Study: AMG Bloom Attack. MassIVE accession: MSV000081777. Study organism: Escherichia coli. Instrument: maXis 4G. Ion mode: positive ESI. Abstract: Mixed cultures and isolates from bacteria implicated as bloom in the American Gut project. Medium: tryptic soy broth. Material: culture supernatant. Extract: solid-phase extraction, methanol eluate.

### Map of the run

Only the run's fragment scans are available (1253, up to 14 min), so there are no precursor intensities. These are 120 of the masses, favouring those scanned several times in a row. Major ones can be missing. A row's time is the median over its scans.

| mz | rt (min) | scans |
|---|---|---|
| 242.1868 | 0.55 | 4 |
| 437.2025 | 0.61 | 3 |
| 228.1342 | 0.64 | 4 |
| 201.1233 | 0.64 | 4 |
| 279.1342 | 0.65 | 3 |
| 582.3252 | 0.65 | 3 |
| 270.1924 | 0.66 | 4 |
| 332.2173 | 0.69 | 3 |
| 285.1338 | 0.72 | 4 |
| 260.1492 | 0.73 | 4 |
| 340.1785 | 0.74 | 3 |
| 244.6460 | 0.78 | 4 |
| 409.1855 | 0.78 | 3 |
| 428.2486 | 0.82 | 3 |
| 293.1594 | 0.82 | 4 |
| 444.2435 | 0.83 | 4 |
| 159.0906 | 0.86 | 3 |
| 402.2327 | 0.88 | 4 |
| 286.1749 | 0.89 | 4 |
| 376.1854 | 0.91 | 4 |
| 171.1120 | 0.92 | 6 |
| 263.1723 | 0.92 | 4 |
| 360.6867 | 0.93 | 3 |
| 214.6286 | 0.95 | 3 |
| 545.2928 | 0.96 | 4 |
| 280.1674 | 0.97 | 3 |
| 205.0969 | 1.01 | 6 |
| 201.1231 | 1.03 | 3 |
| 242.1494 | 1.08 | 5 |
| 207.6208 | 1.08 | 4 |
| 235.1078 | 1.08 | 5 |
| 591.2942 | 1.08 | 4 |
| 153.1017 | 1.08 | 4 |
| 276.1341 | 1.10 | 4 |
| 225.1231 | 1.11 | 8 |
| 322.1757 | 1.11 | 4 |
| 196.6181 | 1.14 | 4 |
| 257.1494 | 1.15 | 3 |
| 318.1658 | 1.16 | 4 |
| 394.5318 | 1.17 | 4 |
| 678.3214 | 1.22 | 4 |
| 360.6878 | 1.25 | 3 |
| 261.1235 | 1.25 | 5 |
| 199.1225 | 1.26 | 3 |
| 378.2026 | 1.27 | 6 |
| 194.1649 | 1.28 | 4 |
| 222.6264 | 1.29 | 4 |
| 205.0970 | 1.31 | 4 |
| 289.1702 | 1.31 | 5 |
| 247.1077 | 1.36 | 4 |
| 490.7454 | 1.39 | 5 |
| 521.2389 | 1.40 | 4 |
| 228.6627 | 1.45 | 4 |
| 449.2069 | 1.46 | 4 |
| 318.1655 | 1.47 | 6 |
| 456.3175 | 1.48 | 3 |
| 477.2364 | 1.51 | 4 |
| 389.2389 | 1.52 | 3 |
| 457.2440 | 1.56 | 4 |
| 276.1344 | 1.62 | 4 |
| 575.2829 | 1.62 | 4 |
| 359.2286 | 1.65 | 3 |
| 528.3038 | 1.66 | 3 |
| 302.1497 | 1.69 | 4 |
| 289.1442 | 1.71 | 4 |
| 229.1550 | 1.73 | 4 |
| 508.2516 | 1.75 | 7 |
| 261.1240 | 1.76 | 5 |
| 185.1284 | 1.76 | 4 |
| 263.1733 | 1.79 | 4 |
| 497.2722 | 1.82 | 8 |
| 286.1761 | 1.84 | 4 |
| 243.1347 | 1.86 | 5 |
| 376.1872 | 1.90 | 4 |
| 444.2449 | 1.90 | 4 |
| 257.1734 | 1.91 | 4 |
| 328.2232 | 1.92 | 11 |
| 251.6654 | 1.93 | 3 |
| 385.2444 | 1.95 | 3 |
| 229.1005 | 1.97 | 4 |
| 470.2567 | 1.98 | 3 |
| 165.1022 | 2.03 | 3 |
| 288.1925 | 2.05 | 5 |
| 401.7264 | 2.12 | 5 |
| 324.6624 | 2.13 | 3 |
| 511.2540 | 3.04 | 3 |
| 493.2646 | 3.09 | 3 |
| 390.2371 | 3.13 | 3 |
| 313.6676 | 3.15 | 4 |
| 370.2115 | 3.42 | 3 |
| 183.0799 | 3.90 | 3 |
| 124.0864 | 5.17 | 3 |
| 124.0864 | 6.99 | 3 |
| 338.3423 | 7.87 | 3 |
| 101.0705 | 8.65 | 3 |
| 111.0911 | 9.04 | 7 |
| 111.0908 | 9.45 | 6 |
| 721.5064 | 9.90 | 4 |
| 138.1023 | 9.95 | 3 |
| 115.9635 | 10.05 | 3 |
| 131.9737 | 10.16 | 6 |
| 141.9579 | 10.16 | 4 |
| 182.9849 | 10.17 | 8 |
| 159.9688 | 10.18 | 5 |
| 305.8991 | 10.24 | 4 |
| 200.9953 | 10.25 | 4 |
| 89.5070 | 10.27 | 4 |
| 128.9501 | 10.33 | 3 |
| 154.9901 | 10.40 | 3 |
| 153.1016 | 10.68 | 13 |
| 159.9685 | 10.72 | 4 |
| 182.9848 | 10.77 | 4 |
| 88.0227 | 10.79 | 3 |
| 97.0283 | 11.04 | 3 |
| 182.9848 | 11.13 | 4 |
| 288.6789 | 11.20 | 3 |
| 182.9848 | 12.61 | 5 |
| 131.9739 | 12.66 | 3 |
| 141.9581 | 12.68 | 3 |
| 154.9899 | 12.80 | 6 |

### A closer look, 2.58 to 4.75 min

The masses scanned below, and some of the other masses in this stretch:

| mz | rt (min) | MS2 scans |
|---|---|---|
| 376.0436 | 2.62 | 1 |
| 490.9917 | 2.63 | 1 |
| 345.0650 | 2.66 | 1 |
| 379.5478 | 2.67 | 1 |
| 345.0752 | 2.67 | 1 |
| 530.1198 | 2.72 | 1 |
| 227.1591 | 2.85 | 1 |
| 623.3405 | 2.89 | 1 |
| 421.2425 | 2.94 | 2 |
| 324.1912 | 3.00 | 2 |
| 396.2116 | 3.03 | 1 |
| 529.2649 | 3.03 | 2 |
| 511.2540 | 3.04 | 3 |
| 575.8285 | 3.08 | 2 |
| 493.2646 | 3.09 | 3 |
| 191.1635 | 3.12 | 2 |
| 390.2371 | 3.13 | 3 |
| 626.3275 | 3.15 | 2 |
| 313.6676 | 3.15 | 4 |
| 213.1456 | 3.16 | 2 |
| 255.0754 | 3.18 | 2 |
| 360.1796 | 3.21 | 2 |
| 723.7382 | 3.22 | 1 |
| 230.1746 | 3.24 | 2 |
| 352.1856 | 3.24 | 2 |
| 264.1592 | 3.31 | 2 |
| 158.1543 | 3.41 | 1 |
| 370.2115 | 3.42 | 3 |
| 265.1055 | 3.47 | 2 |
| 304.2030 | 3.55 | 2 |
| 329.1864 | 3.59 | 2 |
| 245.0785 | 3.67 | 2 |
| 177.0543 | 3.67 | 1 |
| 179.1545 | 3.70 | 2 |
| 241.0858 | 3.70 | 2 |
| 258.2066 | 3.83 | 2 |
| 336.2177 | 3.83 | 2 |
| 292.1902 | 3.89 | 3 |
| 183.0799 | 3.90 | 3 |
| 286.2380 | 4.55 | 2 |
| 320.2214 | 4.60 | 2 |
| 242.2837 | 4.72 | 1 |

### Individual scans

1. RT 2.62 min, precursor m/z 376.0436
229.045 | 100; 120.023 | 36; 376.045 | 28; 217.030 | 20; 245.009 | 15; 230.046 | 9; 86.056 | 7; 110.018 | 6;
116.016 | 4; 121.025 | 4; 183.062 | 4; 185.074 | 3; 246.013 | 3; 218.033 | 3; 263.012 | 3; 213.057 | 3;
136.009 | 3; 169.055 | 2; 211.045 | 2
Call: Formula candidates: C12H14N3O9S+, score 0.15.

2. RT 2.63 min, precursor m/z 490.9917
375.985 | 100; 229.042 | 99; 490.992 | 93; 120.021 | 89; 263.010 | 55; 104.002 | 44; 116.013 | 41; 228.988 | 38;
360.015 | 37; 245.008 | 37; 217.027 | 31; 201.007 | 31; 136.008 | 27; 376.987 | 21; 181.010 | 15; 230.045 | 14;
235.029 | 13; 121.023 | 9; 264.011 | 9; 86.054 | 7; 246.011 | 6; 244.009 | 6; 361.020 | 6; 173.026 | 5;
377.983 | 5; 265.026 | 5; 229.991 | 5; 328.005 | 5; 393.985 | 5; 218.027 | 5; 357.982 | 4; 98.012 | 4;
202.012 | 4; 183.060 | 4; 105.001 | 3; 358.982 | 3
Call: Likely calcium adduct ion: CaC14H12N4O12Na+.

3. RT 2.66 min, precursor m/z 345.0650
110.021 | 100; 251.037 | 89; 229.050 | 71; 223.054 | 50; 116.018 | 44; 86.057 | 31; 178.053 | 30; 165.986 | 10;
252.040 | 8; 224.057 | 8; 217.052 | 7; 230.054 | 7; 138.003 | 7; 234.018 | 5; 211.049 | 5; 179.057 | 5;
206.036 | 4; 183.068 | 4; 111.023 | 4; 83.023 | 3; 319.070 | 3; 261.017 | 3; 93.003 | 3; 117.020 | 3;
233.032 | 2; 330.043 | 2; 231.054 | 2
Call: Formula candidates: C15H13N4O4S+, score 0.27.

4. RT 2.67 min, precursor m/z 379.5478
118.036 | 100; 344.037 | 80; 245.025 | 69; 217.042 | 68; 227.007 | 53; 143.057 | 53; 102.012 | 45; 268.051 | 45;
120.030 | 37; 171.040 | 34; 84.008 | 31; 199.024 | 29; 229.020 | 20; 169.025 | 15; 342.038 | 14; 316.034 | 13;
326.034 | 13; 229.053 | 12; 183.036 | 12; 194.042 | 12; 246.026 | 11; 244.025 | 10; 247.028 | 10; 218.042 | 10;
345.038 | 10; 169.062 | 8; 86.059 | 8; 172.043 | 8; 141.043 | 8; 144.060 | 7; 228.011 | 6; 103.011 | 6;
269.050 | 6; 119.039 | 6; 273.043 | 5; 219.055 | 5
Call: Fragments with one fitting formula: 86.059 C4H8NO+, 84.008 C3H2NO2+.

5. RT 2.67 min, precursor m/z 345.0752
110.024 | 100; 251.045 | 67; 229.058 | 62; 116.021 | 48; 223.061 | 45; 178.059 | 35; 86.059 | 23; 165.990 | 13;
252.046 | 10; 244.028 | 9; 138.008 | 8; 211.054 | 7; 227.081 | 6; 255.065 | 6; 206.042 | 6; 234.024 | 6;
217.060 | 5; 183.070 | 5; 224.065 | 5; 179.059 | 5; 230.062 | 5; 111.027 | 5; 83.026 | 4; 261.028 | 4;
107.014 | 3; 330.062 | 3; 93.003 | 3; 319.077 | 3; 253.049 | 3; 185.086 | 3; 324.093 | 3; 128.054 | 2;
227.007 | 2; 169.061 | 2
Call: Fragments with one fitting formula: 110.024 C5H4NO2+, 86.059 C4H8NO+. Formula candidates: C13H17N2O7S+, score 0.22.

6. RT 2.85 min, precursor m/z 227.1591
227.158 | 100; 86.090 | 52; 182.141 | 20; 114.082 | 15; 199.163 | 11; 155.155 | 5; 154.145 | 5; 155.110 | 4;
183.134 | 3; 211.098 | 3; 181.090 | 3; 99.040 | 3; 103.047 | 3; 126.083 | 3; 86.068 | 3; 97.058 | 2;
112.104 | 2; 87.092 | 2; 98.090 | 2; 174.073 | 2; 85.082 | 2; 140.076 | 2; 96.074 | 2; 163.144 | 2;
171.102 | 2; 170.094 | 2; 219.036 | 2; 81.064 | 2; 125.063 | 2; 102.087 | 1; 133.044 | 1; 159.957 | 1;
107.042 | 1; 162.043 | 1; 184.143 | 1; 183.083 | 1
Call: Neutral losses: CO to 199.163. Fragments with one fitting formula: 155.155 C9H19N2+.

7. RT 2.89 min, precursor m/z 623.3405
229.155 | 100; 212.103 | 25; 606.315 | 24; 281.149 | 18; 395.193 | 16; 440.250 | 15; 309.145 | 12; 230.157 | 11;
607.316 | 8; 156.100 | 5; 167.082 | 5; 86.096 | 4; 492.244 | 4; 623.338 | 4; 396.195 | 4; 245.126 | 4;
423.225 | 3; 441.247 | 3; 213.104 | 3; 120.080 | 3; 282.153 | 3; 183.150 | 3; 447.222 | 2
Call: C29H47N6O9+; most likely C29H46N6O9 as [M+H]+. No structure assigned.
Annotated peaks:
  m/z 623.338 C29H47N6O9+ precursor
  m/z 606.315 C29H44N5O9+ loss of NH3
  m/z 395.193 C18H27N4O6+
  m/z 229.155 C11H21N2O3+
  m/z 212.103 C9H14N3O3+
  m/z 167.082 C8H11N2O2+
  m/z 156.100 C8H14NO2+
  m/z 86.096 C5H12N+

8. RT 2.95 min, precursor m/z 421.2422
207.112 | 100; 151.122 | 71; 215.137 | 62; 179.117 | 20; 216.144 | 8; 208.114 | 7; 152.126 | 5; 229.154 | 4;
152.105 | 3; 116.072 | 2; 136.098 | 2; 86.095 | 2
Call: C21H33N4O5+; most likely C21H32N4O5 as [M+H]+. No structure assigned.
Annotated peaks:
  m/z 229.154 C11H21N2O3+
  m/z 215.137 C10H19N2O3+
  m/z 207.112 C11H15N2O2+
  m/z 179.117 C10H15N2O+
  m/z 151.122 C9H15N2+

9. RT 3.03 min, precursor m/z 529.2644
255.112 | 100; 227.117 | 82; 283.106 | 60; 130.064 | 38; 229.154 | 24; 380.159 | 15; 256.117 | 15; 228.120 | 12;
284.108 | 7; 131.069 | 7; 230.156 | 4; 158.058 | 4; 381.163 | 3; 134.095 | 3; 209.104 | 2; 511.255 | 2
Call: Ion formula probably C27H37N4O7+. Another ion of the same compound would help confirm this.
Annotated peaks:
  m/z 380.159 C21H22N3O4+
  m/z 255.112 C15H15N2O2+
  m/z 229.154 C11H21N2O3+
  m/z 227.117 C14H15N2O+
  m/z 130.064 C9H8N+

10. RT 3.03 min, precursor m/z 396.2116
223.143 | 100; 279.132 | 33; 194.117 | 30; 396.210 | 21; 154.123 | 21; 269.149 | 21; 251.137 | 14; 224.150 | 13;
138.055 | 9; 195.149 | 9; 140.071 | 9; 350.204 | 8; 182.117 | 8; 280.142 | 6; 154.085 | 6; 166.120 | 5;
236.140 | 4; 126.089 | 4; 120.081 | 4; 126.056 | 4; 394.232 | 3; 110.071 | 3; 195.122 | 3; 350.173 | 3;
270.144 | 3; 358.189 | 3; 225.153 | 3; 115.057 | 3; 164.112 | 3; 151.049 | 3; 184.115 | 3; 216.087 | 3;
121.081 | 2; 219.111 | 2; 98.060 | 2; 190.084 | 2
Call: C19H30N3O6+; most likely C19H29N3O6 as [M+H]+. No structure assigned.
Annotated peaks:
  m/z 396.210 C19H30N3O6+ precursor
  m/z 350.204 C18H28N3O4+ loss of CH2O2
  m/z 280.142 C17H18N3O+
  m/z 279.132 C14H19N2O4+
  m/z 269.149 C13H21N2O4+
  m/z 251.137 C13H19N2O3+
  m/z 223.143 C12H19N2O2+
  m/z 195.149 C11H19N2O+
  m/z 194.117 C11H16NO2+
  m/z 182.117 C10H16NO2+
  m/z 154.123 C9H16NO+
  m/z 154.085 C8H12NO2+
  m/z 140.071 C7H10NO2+
  m/z 138.055 C7H8NO2+

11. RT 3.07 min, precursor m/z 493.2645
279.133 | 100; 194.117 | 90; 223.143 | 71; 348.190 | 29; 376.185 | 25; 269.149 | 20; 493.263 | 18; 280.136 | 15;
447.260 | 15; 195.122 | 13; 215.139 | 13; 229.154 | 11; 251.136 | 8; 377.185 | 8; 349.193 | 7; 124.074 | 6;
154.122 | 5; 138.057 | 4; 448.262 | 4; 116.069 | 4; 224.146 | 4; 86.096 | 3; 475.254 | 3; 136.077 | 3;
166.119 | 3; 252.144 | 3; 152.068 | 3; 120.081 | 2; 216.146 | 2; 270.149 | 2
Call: C24H37N4O7+; most likely C24H36N4O7 as [M+H]+. No structure assigned.
Annotated peaks:
  m/z 493.263 C24H37N4O7+ precursor
  m/z 447.260 C23H35N4O5+ loss of CH2O2
  m/z 376.185 C19H26N3O5+
  m/z 348.190 C18H26N3O4+
  m/z 279.133 C14H19N2O4+
  m/z 269.149 C13H21N2O4+
  m/z 229.154 C11H21N2O3+
  m/z 223.143 C12H19N2O2+
  m/z 215.139 C10H19N2O3+
  m/z 194.117 C11H16NO2+
  m/z 154.122 C9H16NO+

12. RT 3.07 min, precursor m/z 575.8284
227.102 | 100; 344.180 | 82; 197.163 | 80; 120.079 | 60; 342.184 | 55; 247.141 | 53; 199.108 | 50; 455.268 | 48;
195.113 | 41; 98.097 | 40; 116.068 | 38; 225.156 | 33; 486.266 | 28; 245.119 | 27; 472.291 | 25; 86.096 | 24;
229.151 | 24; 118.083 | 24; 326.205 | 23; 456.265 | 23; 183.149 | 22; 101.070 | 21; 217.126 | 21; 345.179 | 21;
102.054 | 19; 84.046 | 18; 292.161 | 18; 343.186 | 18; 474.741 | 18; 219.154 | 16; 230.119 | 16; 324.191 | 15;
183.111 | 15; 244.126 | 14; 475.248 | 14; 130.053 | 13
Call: Fragments with one fitting formula: 102.054 C4H8NO2+, 101.070 C4H9N2O+, 98.097 C6H12N+, 86.096 C5H12N+, 84.046 C4H6NO+.

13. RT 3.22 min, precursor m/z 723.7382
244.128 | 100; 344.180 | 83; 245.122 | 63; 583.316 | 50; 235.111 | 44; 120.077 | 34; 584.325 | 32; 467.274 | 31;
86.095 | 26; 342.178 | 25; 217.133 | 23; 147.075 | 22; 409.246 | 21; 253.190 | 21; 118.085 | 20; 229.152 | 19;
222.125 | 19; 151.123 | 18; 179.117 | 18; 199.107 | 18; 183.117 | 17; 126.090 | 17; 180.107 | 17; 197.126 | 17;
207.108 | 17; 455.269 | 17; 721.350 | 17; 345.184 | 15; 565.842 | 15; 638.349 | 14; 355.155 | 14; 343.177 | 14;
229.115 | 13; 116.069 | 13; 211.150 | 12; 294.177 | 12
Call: Fragments with one fitting formula: 118.085 C5H12NO2+, 116.069 C5H10NO2+, 86.095 C5H12N+.

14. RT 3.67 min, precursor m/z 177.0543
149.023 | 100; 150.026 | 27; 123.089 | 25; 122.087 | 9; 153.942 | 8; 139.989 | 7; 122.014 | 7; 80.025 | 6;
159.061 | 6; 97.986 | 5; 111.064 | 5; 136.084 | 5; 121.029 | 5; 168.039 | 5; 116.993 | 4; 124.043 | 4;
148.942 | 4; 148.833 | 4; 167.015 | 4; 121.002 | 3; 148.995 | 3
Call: Ion formula C10H9O3+; adduct and structure open.
Annotated peaks:
  m/z 149.023 C8H5O3+ loss of C2H4
  m/z 121.029 C7H5O2+ loss of C3H4O
Ranked candidates for C10H10O4 [M+H-H2O]+:
  Monoethyl phthalate, CCOC(=O)c1ccccc1C(=O)O, p=49%
  something else, p=51%

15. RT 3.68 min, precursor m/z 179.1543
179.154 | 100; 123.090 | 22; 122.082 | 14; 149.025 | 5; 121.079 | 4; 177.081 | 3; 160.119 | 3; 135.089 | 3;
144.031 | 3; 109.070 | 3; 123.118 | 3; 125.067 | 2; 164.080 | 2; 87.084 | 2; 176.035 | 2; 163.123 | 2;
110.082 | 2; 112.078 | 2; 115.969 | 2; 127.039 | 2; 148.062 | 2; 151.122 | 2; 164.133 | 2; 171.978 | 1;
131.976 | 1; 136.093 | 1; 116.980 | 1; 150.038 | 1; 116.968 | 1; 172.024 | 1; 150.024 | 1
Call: C11H19N2+; most likely C11H18N2 as [M+H]+. No structure assigned.
Annotated peaks:
  m/z 179.154 C11H19N2+ precursor
  m/z 163.123 C10H15N2+ loss of CH4
  m/z 151.122 C9H15N2+ loss of C2H4
  m/z 123.090 C7H11N2+ loss of C4H8
Ranked candidates for C11H18N2 [M+H]+:
  Cc1cnc(C)c(CCC(C)C)n1, p=20%
  2,3-dimethyl-5-(2-methylbutyl)pyrazine, CCC(C)Cc1cnc(C)c(C)n1, p=5%
  2,5-Dimethyl-3-(2-methylbutyl)pyrazine, CCC(C)Cc1nc(C)cnc1C, p=4%
  something else, p=71%

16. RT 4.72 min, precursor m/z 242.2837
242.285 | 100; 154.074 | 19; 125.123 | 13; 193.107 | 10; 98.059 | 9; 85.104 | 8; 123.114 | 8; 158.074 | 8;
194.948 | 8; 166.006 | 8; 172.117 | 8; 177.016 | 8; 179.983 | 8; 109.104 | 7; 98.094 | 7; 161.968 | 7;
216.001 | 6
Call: Ion formula probably C16H36N+. A better scan would help confirm this.

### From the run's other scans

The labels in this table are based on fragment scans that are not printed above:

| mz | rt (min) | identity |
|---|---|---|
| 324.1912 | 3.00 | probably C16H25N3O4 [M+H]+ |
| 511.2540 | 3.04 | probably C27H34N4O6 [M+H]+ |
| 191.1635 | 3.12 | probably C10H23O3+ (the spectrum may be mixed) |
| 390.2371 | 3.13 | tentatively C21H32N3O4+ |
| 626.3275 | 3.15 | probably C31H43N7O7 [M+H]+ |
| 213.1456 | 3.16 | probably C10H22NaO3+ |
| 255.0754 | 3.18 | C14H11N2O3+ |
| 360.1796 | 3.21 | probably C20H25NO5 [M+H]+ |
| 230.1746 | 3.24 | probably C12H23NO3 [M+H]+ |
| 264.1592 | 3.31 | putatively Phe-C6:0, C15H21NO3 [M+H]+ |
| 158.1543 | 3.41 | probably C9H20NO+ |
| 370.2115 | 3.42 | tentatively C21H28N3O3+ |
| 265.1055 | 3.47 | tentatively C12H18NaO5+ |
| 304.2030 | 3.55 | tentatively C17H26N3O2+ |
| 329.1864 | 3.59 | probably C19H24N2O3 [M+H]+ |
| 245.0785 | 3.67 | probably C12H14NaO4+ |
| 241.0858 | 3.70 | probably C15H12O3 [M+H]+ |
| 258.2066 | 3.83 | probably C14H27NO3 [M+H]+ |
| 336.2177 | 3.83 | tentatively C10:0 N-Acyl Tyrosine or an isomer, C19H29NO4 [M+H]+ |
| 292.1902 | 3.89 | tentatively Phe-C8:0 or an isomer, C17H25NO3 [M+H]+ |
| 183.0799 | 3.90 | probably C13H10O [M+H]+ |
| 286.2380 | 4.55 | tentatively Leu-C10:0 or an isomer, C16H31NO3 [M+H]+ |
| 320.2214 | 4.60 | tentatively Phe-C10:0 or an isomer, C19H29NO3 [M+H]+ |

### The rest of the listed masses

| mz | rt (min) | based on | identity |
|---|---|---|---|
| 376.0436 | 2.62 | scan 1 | unlabelled |
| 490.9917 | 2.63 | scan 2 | probably a calcium adduct ion |
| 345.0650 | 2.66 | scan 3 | unlabelled |
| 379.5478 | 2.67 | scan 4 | unlabelled |
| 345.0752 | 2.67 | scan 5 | unlabelled |
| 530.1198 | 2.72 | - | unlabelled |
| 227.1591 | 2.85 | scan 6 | unlabelled |
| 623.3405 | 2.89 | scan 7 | probably C29H46N6O9 [M+H]+ |
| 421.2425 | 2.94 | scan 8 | probably C21H32N4O5 [M+H]+ |
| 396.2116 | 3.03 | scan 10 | probably C19H29N3O6 [M+H]+ |
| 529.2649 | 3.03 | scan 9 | tentatively C27H37N4O7+ |
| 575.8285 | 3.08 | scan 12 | unlabelled |
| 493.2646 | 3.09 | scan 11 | probably C24H36N4O7 [M+H]+ |
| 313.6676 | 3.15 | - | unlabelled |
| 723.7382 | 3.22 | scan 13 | unlabelled |
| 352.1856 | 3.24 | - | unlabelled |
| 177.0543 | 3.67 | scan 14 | C10H9O3+ |
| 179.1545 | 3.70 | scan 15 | probably C11H18N2 [M+H]+ |
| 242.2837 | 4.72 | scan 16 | tentatively C16H36N+ |